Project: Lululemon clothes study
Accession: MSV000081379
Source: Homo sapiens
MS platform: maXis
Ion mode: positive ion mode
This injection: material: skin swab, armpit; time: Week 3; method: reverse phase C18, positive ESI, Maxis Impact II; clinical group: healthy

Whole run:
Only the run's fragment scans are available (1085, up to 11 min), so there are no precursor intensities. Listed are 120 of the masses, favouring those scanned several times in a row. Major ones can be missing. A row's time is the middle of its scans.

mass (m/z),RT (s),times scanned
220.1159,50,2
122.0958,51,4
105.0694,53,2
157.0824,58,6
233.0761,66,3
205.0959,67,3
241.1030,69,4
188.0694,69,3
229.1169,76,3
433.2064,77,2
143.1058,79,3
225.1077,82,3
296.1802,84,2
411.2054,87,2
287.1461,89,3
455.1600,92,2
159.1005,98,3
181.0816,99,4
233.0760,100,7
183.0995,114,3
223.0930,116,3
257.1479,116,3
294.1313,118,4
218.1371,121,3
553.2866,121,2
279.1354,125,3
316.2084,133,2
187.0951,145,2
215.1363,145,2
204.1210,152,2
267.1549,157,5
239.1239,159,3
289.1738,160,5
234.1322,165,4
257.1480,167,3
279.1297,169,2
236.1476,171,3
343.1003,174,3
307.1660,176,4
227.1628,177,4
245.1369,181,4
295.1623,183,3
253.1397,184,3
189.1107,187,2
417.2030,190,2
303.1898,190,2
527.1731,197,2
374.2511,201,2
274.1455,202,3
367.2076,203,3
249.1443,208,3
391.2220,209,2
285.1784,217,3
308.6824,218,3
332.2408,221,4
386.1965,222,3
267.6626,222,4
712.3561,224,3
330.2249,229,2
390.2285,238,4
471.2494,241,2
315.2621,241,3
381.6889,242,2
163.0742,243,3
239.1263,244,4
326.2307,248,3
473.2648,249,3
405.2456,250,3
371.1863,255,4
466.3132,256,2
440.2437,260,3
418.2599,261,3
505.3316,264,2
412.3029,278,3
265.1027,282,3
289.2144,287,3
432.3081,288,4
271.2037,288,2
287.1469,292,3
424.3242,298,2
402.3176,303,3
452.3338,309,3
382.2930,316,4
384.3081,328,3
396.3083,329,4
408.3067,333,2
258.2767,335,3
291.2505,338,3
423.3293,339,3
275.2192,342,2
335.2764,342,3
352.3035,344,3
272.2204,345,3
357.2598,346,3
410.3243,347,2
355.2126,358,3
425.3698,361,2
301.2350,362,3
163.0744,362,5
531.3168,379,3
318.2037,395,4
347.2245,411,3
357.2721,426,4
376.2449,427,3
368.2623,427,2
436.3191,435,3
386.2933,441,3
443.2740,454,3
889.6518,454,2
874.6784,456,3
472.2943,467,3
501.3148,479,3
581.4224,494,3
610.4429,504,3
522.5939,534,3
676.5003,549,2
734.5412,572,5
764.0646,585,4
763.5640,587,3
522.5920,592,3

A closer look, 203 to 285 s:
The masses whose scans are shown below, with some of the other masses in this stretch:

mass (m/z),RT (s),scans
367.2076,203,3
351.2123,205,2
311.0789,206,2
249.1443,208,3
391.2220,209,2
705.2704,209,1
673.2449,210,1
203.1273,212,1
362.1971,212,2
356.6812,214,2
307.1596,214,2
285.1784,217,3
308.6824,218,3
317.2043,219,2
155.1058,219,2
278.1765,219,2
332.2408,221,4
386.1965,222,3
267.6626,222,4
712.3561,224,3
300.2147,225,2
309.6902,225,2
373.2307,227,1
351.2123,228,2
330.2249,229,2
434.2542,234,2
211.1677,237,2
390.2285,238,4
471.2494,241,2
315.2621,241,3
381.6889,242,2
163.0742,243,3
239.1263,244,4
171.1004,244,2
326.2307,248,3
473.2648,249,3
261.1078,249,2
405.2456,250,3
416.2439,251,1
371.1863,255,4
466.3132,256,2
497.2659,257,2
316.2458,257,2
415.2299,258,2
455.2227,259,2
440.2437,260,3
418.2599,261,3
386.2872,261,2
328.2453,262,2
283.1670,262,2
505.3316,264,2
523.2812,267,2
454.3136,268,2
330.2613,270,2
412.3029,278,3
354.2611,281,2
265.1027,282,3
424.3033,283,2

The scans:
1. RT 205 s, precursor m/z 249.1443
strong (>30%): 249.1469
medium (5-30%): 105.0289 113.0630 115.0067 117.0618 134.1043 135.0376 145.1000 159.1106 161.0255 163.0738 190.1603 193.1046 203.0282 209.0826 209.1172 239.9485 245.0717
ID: Best ion formula, uncertain: C13H22NaO3+. This ion alone may not settle the call. Some main peaks are unassigned, so the spectrum may be mixed.

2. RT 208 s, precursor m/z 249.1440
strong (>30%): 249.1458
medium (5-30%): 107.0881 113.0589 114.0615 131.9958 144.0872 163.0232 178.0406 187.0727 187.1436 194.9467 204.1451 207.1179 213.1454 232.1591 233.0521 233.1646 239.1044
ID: Best ion formula, uncertain: C13H22NaO3+. This ion alone may not settle the call.

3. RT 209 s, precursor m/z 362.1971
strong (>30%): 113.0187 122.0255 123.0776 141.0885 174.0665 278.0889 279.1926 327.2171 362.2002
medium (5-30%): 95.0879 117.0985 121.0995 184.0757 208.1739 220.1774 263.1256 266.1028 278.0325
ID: Formula: undetermined. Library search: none.

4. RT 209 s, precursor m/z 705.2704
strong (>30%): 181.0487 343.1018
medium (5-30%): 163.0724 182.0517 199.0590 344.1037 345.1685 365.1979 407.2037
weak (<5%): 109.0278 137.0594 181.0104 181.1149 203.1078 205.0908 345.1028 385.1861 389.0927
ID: Likely formula C35H44O15 ([M+H]+, ion C35H45O15+). Class: Lignan glycosides.
Peak assignments: m/z 109.0278 C6H5O2+; m/z 137.0594 C8H9O2+; m/z 181.0487 C9H9O4+; m/z 199.0590 C9H11O5+; m/z 203.1078 C13H15O2+; m/z 343.1018 C15H19O9+; m/z 345.1028 C11H21O12+; m/z 345.1685 C20H25O5+; m/z 365.1979 C20H29O6+; m/z 385.1861 C19H29O8+; m/z 389.0927 C12H21O14+; m/z 407.2037 C22H31O7+
Candidates for C35H44O15 [M+H]+, with the chance of each: COc1cc(CC(CO)C(CO)Cc2ccc(OC3OC(COC(=O)c4cc(OC)c(O)c(OC)c4)C(O)C(O)C3O)c(OC)c2)ccc1O (in silico): 0.16; other: 0.84

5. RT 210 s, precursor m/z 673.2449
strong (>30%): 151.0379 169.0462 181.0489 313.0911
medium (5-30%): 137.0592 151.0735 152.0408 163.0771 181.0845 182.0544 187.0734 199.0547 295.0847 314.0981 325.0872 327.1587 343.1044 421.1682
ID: Likely formula C34H40O14 ([M+H]+, ion C34H41O14+).
Peak assignments: m/z 137.0592 C8H9O2+; m/z 151.0379 C8H7O3+; m/z 163.0771 C10H11O2+; m/z 181.0489 C9H9O4+; m/z 181.0845 C10H13O3+; m/z 187.0734 C12H11O2+; m/z 295.0847 C14H15O7+; m/z 313.0911 C14H17O8+; m/z 325.0872 C22H13O3+; m/z 327.1587 C20H23O4+; m/z 343.1044 C15H19O9+
Candidates for C34H40O14 [M+H]+, with the chance of each: COc1cc(C(=O)OCC2OC(OCC3c4cc(CCCO)cc(OC)c4OC3c3ccc(O)c(OC)c3)C(O)C(O)C2O)ccc1O (in silico): 0.10; COc1cc(OC2OC(COC(=O)c3ccc(O)c(OC)c3)C(O)C(O)C2O)cc(C2Oc3c(OC)cc(CCCO)cc3C2CO)c1: 0.06; Saccharumoside A, COc1cc(C(=O)OCC2OC(Oc3ccc(C4Oc5c(OC)cc(CCCO)cc5C4CO)cc3OC)C(O)C(O)C2O)ccc1O: 0.03; other: 0.81

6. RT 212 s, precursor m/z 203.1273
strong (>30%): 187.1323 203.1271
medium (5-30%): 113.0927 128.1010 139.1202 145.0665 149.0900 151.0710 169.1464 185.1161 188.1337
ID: Best ion formula, uncertain: C10H19O4+.

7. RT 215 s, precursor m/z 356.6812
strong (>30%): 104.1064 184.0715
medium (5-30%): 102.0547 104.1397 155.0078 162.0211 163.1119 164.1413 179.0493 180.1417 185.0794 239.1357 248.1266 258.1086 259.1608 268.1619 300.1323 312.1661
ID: Fragments with one fitting formula: 104.1064 C5H14NO+, 102.0547 C4H8NO2+. Formula: undetermined. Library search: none.

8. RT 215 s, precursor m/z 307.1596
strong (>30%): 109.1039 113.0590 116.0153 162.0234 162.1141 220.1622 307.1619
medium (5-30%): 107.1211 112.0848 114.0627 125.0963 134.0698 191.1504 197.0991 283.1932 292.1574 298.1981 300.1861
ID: Best ion formula, uncertain: C14H24N2NaO4+. This ion alone may not settle the call.

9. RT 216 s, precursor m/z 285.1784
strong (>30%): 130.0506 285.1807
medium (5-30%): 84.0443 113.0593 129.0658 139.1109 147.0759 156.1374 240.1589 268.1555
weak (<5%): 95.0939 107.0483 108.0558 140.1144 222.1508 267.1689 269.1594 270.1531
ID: A weak lead: FA 9:1 amide of glutamine, C14H24N2O4, [M+H]+.
Peak assignments: m/z 84.0443 C4H6NO+; m/z 107.0483 C7H7O+; m/z 113.0593 C6H9O2+; m/z 129.0658 C5H9N2O2+; m/z 130.0506 C5H8NO3+; m/z 139.1109 C9H15O+; m/z 147.0759 C5H11N2O3+; m/z 156.1374 C9H18NO+; m/z 222.1508 C13H20NO2+; m/z 240.1589 C13H22NO3+; m/z 267.1689 C14H23N2O3+; m/z 268.1555 C14H22NO4+; m/z 285.1807 C14H25N2O4+ (precursor)

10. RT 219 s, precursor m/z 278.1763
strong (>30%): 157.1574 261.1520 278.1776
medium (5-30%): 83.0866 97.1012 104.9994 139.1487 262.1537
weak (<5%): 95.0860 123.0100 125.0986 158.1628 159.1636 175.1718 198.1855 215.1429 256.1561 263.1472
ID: Composition C13H28NO3S+; not identified further. Class: Carboxylic acids and derivatives.
Peak assignments: m/z 83.0866 C6H11+; m/z 95.0860 C7H11+; m/z 97.1012 C7H13+; m/z 104.9994 C3H5O2S+; m/z 139.1487 C10H19+; m/z 157.1574 C10H21O+; m/z 261.1520 C13H25O3S+; m/z 278.1776 C13H28NO3S+ (precursor)

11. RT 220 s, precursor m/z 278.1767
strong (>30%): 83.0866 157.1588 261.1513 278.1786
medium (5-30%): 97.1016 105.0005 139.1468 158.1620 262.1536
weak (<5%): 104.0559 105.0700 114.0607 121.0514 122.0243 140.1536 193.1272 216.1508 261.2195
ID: Composition C13H28NO3S+; not identified further. Class: Carboxylic acids and derivatives.
Peak assignments: m/z 83.0866 C6H11+; m/z 97.1016 C7H13+; m/z 105.0005 C3H5O2S+; m/z 105.0700 C8H9+; m/z 139.1468 C10H19+; m/z 157.1588 C10H21O+; m/z 193.1272 C9H21O2S+; m/z 261.1513 C13H25O3S+; m/z 278.1786 C13H28NO3S+ (precursor)

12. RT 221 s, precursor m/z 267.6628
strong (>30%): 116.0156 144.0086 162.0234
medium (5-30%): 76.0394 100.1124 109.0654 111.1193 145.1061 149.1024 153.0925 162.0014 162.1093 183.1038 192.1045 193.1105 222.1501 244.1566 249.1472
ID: Formula: undetermined. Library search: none.

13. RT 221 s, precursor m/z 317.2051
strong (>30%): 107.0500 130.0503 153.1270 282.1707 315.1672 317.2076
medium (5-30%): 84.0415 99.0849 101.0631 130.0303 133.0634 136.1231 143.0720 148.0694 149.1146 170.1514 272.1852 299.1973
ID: Likely formula C15H28N2O5 ([M+H]+, ion C15H29N2O5+). Class: Carboxylic acids and derivatives. This scan alone may not settle the call.
Peak assignments: m/z 107.0500 C7H7O+; m/z 130.0503 C5H8NO3+; m/z 133.0634 C9H9O+; m/z 143.0720 C7H11O3+; m/z 153.1270 C10H17O+; m/z 272.1852 C14H26NO4+; m/z 282.1707 C15H24NO4+; m/z 299.1973 C15H27N2O4+; m/z 317.2076 C15H29N2O5+ (precursor)

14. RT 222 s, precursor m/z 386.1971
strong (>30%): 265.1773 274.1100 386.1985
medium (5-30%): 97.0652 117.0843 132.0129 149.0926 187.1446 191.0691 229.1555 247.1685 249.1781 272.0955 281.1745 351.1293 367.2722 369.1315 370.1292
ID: Formula: undetermined. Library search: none.

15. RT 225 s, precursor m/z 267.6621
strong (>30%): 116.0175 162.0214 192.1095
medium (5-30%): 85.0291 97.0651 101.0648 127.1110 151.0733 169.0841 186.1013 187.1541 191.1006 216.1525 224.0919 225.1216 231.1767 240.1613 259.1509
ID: Formula: undetermined. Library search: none.

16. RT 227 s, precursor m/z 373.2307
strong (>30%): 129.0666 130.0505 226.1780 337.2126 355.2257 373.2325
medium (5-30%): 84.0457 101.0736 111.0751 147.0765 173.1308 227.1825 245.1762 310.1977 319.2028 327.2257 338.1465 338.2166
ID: Mass differences fit 2 H2O to 337.2126, CH2O2 to 327.2257. Fragments with one fitting formula: 84.0457 C4H6NO+. Ranked ion formulas (unconfirmed): C18H33N2O6+ 0.40. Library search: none.

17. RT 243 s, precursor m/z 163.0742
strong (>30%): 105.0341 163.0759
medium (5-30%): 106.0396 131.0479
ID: Composition C10H11O2+; not identified further. Possibly formed in the source.
Peak assignments: m/z 105.0341 C7H5O+; m/z 131.0479 C9H7O+; m/z 163.0759 C10H11O2+ (precursor)

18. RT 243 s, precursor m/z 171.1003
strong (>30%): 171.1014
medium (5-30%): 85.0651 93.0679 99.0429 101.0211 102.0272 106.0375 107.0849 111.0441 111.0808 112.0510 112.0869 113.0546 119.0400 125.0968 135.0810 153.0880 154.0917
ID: Best ion formula, uncertain: C9H15O3+.
Peak assignments: m/z 85.0651 C5H9O+; m/z 99.0429 C5H7O2+; m/z 107.0849 C8H11+; m/z 111.0441 C6H7O2+; m/z 111.0808 C7H11O+; m/z 125.0968 C8H13O+; m/z 135.0810 C9H11O+; m/z 171.1014 C9H15O3+ (precursor)
Candidates for C9H14O3 [M+H]+, with the chance of each: CC1CC2OC(=O)CC2C1CO: 0.10; 1,5,5-trimethyl-2,6-dioxabicyclo[2.2.2]octan-3-one, CC12CCC(C(=O)O1)C(C)(C)O2: 0.09; 5-methyl-3a,5,6,7,8,8a-hexahydro-3H-furo[3,2-b]oxepin-2-one, CC1CCCC2OC(=O)CC2O1: 0.06; other: 0.75

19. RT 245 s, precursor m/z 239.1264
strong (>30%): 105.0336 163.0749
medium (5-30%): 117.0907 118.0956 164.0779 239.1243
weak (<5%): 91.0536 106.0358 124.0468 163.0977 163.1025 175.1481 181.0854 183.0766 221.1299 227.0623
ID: Likely formula C13H18O4 ([M+H]+, ion C13H19O4+). Class: Benzene and substituted derivatives.
Peak assignments: m/z 105.0336 C7H5O+; m/z 117.0907 C6H13O2+; m/z 163.0749 C10H11O2+; m/z 163.0977 C7H15O4+

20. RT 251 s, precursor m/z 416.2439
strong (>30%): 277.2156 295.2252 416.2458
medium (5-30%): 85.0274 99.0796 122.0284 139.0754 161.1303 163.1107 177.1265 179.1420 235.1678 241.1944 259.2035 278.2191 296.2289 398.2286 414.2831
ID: Likely formula C21H37NO5S ([M+H]+, ion C21H38NO5S+). Class: Fatty Acyls.
Peak assignments: m/z 85.0274 C4H5O2+; m/z 99.0796 C6H11O+; m/z 122.0284 C3H8NO2S+; m/z 139.0754 C8H11O2+; m/z 163.1107 C11H15O+; m/z 177.1265 C12H17O+; m/z 179.1420 C12H19O+; m/z 235.1678 C15H23O2+; m/z 241.1944 C18H25+; m/z 259.2035 C18H27O+; m/z 277.2156 C18H29O2+; m/z 295.2252 C18H31O3+; m/z 416.2458 C21H38NO5S+ (precursor)

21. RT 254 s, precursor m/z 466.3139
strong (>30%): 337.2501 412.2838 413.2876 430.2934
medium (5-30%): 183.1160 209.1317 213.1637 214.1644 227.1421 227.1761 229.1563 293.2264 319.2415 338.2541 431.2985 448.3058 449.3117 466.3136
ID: C26H43NO6, seen as [M+H]+. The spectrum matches glycocholic acid, CC(CCC(=O)NCC(=O)O)C1CCC2C3C(O)CC4CC(O)CCC4(C)C3CC(O)C12C (MSI level 2). Compound class: Lipids and lipid-like molecules / Steroids and steroid derivatives.
Peak assignments: m/z 183.1160 C14H15+; m/z 209.1317 C16H17+; m/z 213.1637 C16H21+; m/z 227.1421 C16H19O+; m/z 229.1563 C16H21O+; m/z 319.2415 C24H31+; m/z 337.2501 C24H33O+; m/z 412.2838 C26H38NO3+; m/z 430.2934 C26H40NO4+; m/z 448.3058 C26H42NO5+; m/z 466.3136 C26H44NO6+ (precursor)

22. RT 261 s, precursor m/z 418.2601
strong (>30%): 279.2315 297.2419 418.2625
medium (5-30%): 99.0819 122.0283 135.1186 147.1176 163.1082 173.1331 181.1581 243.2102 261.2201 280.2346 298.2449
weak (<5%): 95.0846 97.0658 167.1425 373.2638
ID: Likely formula C21H39NO5S ([M+H]+, ion C21H40NO5S+). Class: Fatty Acyls.
Peak assignments: m/z 95.0846 C7H11+; m/z 97.0658 C6H9O+; m/z 99.0819 C6H11O+; m/z 122.0283 C3H8NO2S+; m/z 135.1186 C10H15+; m/z 147.1176 C11H15+; m/z 167.1425 C11H19O+; m/z 173.1331 C13H17+; m/z 181.1581 C12H21O+; m/z 243.2102 C18H27+; m/z 261.2201 C18H29O+; m/z 279.2315 C18H31O2+; m/z 297.2419 C18H33O3+; m/z 418.2625 C21H40NO5S+ (precursor)

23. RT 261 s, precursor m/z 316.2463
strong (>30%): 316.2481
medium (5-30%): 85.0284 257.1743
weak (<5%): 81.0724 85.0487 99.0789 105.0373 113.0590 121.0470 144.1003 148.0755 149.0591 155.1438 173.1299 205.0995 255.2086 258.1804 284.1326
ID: [M+H]+ of CAR 10:0, C17H33NO4 (rule-based lipid annotation). Branching and the place of the chain on the backbone are not determined.
Peak assignments: m/z 85.0284 C4H5O2+; m/z 99.0789 C6H11O+; m/z 113.0590 C6H9O2+; m/z 144.1003 C7H14NO2+; m/z 148.0755 C9H10NO+; m/z 149.0591 C9H9O2+; m/z 155.1438 C10H19O+; m/z 257.1743 C14H25O4+; m/z 316.2481 C17H34NO4+ (precursor)

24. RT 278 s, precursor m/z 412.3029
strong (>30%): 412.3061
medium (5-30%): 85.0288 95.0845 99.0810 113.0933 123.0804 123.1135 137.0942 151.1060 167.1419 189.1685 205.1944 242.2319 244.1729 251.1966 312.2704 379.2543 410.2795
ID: Best ion formula, uncertain: C23H42NO5+. This scan alone may not settle the call.

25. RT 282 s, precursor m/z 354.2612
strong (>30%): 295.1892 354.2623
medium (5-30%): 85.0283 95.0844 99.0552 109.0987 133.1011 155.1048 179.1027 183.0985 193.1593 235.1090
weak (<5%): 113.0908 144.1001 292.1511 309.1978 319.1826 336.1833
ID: A weak lead: CAR 13:2, C20H35NO4, [M+H]+.

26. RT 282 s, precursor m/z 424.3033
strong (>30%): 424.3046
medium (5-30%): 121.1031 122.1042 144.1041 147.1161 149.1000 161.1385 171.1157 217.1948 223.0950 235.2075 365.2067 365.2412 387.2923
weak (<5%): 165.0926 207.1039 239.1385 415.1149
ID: Fragments with one fitting formula: 121.1031 C9H13+. Formula: undetermined. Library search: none.

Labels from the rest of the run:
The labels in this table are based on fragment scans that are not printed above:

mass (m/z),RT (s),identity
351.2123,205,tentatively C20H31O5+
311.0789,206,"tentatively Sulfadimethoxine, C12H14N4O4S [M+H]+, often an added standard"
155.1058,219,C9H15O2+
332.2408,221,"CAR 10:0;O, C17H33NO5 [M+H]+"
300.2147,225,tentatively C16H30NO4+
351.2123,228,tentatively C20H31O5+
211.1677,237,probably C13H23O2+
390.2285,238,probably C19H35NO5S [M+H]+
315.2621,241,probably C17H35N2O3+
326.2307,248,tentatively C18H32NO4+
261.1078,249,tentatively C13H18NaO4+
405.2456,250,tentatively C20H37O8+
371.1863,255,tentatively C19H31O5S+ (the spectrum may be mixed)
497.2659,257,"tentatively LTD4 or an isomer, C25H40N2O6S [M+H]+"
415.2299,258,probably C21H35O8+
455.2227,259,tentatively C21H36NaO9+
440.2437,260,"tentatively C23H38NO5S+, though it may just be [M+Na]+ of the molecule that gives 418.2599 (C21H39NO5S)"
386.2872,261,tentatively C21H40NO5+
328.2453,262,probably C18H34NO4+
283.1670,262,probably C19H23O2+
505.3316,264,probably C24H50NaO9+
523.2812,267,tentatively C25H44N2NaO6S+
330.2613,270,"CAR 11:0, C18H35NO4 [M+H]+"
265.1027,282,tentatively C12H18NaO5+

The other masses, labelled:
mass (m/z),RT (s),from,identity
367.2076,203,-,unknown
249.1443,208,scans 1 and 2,tentatively C13H22NaO3+ (the spectrum may be mixed)
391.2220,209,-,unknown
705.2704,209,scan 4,probably C35H44O15 [M+H]+
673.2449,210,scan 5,probably C34H40O14 [M+H]+
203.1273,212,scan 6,tentatively C10H19O4+
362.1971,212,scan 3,unknown
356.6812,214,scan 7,unknown
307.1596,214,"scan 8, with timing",probably [M+Na]+ of the molecule that gives 285.1784 (tentatively FA 9:1 amide of glutamine)
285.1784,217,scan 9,"tentatively FA 9:1 amide of glutamine, C14H24N2O4 [M+H]+"
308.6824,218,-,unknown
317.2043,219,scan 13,probably C15H28N2O5 [M+H]+
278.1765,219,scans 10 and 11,C13H28NO3S+
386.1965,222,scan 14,unknown
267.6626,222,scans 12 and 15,unknown
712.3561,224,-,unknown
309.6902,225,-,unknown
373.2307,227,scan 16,unknown
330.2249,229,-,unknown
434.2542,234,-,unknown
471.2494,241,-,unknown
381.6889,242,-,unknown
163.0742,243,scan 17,C10H11O2+
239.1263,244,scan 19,probably C13H18O4 [M+H]+
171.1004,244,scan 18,tentatively C9H15O3+
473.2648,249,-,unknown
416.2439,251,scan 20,probably C21H37NO5S [M+H]+
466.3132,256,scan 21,"putatively glycocholic acid, C26H43NO6 [M+H]+"
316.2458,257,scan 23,"CAR 10:0, C17H33NO4 [M+H]+"
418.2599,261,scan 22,probably C21H39NO5S [M+H]+
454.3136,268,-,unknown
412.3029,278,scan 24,tentatively C23H42NO5+
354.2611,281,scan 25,"tentatively CAR 13:2, C20H35NO4 [M+H]+"
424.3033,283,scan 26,unknown

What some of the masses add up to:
- At 217 s, 2 masses probably come from one molecule, tentatively FA 9:1 amide of glutamine (C14H24N2O4): 285.1784 [M+H]+ and 307.1596 [M+Na]+.